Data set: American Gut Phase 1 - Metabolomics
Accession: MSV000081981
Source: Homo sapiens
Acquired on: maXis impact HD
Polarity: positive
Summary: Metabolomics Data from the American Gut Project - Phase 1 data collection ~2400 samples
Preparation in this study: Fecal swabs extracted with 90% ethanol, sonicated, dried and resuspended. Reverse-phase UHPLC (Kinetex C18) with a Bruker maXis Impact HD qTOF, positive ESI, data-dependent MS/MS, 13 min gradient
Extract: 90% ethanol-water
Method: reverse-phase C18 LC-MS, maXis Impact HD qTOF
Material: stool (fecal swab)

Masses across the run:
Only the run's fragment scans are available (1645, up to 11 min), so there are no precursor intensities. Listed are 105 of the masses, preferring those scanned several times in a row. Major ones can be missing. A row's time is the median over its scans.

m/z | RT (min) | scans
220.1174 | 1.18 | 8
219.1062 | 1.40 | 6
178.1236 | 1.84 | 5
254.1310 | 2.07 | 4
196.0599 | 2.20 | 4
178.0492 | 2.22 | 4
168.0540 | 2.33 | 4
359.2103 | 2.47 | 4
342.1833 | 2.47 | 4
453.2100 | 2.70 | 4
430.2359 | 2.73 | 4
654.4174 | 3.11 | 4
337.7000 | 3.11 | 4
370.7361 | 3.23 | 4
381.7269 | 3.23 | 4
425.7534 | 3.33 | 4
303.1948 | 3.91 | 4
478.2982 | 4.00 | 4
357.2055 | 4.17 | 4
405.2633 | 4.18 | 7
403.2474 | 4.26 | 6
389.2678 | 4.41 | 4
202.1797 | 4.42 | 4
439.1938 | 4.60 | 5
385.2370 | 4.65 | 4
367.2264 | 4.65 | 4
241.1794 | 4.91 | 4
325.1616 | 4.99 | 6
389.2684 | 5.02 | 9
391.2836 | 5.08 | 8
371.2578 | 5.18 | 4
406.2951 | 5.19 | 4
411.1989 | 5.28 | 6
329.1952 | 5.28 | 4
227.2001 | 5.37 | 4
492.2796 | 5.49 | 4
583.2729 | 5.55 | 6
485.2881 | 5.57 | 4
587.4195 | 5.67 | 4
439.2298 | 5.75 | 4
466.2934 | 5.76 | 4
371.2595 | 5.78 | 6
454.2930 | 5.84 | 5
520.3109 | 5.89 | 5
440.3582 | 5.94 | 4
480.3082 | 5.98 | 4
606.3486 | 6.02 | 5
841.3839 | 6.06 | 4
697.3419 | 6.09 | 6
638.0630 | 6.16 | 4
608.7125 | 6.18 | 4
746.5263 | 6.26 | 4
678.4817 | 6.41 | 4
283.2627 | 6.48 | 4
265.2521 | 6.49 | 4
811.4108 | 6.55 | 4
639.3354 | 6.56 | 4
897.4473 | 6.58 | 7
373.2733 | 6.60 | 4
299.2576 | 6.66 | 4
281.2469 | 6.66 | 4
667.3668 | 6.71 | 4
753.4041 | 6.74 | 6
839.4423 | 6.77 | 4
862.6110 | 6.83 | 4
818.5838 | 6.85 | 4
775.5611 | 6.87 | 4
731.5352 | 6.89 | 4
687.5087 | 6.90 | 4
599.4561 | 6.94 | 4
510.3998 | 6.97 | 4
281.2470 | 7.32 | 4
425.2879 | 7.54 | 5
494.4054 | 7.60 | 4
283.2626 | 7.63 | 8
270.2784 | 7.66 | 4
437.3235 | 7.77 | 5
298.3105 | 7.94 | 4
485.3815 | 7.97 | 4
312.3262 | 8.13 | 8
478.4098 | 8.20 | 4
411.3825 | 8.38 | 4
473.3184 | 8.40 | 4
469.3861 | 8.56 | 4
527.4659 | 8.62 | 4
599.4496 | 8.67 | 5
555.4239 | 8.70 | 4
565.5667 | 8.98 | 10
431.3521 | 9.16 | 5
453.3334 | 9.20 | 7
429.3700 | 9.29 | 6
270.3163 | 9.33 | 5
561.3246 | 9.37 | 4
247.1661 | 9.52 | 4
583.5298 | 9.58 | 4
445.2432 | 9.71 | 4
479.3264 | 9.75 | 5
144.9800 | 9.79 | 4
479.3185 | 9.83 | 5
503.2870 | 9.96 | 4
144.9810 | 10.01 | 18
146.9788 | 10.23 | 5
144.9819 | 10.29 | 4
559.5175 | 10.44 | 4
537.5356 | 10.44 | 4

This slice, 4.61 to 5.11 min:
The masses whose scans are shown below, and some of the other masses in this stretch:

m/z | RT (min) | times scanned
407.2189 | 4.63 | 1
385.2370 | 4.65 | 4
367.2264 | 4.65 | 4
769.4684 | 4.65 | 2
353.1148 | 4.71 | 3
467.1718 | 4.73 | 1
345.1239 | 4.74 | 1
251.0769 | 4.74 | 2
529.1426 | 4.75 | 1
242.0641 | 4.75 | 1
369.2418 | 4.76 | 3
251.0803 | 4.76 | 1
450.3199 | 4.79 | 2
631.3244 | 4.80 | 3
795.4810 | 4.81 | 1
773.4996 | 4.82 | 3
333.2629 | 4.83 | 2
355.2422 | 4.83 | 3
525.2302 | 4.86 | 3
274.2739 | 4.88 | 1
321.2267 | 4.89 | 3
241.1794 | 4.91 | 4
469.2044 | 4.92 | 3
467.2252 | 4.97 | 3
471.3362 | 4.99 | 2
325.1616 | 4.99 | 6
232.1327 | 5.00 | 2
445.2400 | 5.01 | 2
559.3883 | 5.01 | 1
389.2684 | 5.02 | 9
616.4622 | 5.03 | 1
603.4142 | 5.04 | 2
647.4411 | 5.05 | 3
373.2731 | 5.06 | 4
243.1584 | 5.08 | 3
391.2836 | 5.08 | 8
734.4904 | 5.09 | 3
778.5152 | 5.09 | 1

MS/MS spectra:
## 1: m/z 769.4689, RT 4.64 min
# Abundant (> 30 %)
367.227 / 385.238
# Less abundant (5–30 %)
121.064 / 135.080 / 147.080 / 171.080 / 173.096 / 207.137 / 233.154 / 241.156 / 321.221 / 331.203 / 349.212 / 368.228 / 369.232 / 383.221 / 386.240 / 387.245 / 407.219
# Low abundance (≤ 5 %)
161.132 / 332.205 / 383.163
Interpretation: Fragment formulas: 407.219 C26H31O4+, 321.221 C23H29O+, 173.096 C12H13O+. Tentative composition C48H65O8+.

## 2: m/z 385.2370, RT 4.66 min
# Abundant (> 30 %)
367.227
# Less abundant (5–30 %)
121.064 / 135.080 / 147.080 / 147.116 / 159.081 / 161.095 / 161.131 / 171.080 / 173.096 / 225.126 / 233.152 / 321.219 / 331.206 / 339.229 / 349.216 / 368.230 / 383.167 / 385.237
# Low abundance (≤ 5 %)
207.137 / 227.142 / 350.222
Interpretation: Precursor loses H2O to 367.227, 2 H2O to 349.216. Fragments: 349.216 C24H29O2+, 173.096 C12H13O+, 171.080 C12H11O+, 147.080 C10H11O+, 135.080 C9H11O+, 121.064 C8H9O+. Ion C24H33O4+, likely [M+H]+ of C24H32O4; structure open.

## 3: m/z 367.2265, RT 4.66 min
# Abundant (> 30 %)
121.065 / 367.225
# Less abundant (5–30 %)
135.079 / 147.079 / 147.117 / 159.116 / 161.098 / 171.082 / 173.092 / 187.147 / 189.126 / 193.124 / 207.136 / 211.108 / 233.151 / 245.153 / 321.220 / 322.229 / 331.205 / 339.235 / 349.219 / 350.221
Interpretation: Appears at about the same time as scan 2, and together they fit one molecule, C24H32O4, as [M+H]+ there and [M+H-H2O]+ here. So this ion is probably C24H31O3+.

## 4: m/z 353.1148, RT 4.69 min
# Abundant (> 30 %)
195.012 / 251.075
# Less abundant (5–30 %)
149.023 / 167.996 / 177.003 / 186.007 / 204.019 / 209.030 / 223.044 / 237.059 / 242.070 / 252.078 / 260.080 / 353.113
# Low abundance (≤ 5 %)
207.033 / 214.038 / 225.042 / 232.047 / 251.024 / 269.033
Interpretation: Reads as calcium adduct ion (CaC16H22N2O3Na+). Confidence 0.59.

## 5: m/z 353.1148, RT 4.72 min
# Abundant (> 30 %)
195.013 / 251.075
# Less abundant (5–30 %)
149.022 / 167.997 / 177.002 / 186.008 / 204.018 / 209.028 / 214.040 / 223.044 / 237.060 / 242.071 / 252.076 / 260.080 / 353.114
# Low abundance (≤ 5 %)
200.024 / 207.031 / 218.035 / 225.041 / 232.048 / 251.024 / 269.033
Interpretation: Reads as calcium adduct ion (CaC16H22N2O3Na+). Confidence 0.59.

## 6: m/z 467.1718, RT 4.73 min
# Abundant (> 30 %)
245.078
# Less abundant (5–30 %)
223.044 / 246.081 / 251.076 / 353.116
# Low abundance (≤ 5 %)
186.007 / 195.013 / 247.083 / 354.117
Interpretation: Reads as metal adduct ion. Confidence 0.59.

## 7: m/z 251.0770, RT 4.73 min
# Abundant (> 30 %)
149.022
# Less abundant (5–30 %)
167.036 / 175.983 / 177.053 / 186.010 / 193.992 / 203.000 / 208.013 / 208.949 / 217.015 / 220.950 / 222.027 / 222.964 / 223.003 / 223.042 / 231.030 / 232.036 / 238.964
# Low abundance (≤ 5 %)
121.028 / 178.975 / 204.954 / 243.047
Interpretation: Tentative formulas, best first: C10H11N4O4+, score 0.09.

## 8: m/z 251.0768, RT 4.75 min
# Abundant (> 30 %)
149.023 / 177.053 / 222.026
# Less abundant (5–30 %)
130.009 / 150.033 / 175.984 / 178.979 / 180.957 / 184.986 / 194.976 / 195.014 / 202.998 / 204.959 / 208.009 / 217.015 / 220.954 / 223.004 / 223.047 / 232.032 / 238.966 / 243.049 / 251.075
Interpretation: Precursor loses C4H8 to 195.014. Tentative composition C10H11N4O4+.

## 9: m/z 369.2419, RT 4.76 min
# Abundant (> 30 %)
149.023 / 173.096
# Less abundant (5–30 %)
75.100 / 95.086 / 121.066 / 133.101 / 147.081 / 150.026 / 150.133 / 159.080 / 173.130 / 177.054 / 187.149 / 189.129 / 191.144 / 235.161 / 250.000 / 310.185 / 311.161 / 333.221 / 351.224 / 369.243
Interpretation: Tentative composition C24H33O3+. Confidence 0.53.

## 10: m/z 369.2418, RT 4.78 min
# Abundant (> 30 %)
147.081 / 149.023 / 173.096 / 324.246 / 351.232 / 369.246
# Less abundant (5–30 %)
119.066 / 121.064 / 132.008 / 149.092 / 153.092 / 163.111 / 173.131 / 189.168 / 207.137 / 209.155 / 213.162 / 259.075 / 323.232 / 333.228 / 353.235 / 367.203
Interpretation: Precursor loses H2O to 351.232.

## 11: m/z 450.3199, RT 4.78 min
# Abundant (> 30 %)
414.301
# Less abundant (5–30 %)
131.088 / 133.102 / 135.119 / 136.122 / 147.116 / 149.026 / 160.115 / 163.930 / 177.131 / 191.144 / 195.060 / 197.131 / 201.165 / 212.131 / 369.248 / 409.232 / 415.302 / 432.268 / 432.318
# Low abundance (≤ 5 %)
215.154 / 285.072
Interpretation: The ion is C26H44NO5+.

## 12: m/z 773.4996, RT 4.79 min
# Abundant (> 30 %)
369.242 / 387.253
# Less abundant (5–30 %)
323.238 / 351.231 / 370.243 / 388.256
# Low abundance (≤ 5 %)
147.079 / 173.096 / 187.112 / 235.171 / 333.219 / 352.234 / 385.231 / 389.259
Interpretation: Peaks explained: 369.242 C24H33O3+, 351.231 C24H31O2+. The ion is C48H69O8+.

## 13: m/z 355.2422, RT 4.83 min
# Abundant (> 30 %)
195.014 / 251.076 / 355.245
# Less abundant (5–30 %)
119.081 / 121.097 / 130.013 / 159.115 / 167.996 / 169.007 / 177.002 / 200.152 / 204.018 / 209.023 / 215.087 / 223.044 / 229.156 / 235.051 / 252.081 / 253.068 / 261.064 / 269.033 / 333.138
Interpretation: By mass alone: 121.097 C4H13N2O2+, 119.081 C4H11N2O2+.

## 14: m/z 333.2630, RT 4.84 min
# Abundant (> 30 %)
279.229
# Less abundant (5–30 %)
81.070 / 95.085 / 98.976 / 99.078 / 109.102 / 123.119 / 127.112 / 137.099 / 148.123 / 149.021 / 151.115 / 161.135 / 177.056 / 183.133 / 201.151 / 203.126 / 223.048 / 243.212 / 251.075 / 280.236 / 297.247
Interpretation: The ion is C18H37O5+. A better scan would help confirm this.

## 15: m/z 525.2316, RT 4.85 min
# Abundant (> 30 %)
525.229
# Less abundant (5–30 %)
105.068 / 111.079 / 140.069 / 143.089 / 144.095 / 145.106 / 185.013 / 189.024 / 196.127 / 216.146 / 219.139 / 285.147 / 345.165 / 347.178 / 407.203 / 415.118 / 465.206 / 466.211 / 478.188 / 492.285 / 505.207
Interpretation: Tentative composition C26H37O11+. A better scan would help confirm this. Much of the strong signal is not assigned to this ion.

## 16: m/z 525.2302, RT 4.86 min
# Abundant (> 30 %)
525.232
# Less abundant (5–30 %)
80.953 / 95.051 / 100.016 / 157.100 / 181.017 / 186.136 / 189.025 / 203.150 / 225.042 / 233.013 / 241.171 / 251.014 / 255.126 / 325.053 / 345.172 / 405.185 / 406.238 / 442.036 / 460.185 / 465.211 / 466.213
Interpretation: The ion is C24H38NaO11+. A better scan would help confirm this.

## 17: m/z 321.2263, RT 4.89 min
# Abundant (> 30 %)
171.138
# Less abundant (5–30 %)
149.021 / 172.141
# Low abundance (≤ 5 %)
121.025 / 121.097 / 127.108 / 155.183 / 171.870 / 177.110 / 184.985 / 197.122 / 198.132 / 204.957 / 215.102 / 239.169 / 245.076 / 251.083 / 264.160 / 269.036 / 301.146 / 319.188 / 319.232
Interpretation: Tentative composition C16H33O6+. Confidence 0.54.
Possible structures for C16H32O6 [M+H]+ (probability):
2-[2-[2-(2-hydroxyethoxy)ethoxy]ethoxy]ethyl octanoate, CCCCCCCC(=O)OCCOCCOCCOCCO (8%)
CCCCC(CC)C(=O)OCCOCCOCCOCCO (3%)
none of these (89%)

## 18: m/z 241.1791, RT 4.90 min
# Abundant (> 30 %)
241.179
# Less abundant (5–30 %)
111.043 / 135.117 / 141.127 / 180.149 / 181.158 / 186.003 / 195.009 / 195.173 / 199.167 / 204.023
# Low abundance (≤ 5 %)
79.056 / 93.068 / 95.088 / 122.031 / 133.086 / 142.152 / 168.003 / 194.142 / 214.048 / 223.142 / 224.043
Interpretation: Precursor loses C2H2O to 199.167, CH2O2 to 195.173, C2H4O2 to 181.158. Assigned ions: 195.173 C13H23O+, 181.158 C12H21O+, 141.127 C9H17O+, 135.117 C10H15+, 111.043 C6H7O2+. The ion is C14H25O3+.

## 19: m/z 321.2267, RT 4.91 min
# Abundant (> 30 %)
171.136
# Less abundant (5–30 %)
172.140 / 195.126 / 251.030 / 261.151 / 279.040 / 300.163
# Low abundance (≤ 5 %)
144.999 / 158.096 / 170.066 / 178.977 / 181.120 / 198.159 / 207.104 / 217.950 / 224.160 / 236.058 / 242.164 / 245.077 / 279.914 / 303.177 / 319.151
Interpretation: The ion is C16H33O6+. A better scan would help confirm this.

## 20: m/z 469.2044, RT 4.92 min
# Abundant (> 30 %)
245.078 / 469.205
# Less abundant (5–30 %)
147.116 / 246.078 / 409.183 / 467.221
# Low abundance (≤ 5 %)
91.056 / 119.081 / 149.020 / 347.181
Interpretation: Tentative composition C21H34NaO10+. A better scan would help confirm this. Confidence 0.77.

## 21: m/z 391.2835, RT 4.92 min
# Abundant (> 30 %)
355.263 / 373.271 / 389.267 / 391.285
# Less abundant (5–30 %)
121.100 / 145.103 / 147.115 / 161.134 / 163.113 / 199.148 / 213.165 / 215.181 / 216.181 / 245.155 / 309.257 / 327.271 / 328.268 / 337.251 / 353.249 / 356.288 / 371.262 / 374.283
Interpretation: Precursor loses 2 H2O to 355.263, 3 H2O to 337.251. Assigned ions: 373.271 C24H37O3+, 355.263 C24H35O2+, 337.251 C24H33O+, 309.257 C23H33+, 199.148 C15H19+, 147.115 C11H15+. The ion is C24H39O4+.

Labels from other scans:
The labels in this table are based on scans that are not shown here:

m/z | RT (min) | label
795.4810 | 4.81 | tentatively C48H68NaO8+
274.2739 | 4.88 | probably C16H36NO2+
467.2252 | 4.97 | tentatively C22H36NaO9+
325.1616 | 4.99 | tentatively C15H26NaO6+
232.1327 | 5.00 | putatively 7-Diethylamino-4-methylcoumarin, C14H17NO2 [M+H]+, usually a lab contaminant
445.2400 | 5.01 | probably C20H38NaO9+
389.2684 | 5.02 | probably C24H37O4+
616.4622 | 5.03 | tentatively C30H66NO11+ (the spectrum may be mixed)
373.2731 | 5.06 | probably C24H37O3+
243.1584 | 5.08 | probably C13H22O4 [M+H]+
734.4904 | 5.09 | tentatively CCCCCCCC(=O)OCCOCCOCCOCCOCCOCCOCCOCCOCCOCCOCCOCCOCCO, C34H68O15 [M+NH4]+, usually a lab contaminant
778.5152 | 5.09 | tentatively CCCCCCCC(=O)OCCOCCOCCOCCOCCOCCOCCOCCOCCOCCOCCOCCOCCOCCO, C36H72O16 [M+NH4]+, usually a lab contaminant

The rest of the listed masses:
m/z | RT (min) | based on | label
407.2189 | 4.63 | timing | probably [M+Na]+ of the molecule that gives 385.2370 (C24H32O4)
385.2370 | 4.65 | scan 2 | probably C24H32O4 [M+H]+
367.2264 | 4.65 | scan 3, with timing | probably [M+H-H2O]+ of the molecule that gives 385.2370 (C24H32O4)
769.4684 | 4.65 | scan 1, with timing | probably [2M+H]+ of the molecule that gives 385.2370 (C24H32O4)
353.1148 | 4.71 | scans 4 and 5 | probably a calcium adduct ion
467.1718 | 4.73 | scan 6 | probably a metal adduct ion
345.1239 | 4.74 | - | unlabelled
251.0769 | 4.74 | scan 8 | tentatively C10H11N4O4+
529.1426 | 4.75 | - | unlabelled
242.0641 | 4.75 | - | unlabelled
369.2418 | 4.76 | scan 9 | tentatively C24H33O3+
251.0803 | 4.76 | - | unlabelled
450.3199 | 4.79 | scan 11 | probably C26H44NO5+
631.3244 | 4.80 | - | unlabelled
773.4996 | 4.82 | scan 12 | probably C48H69O8+
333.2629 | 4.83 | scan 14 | probably C18H37O5+
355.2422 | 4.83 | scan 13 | unlabelled
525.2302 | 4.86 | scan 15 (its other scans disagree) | tentatively C26H37O11+ (the spectrum may be mixed)
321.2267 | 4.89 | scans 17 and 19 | tentatively C16H33O6+
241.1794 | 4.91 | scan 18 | probably C14H25O3+
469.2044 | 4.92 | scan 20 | tentatively C21H34NaO10+
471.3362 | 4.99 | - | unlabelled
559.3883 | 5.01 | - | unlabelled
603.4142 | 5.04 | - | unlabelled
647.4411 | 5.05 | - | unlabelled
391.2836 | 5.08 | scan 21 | probably C24H39O4+

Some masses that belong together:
- At 4.65 min, 4 masses probably come from one molecule, C24H32O4: 385.2370 [M+H]+, 407.2189 [M+Na]+, 367.2264 [M+H-H2O]+ and 769.4684 [2M+H]+.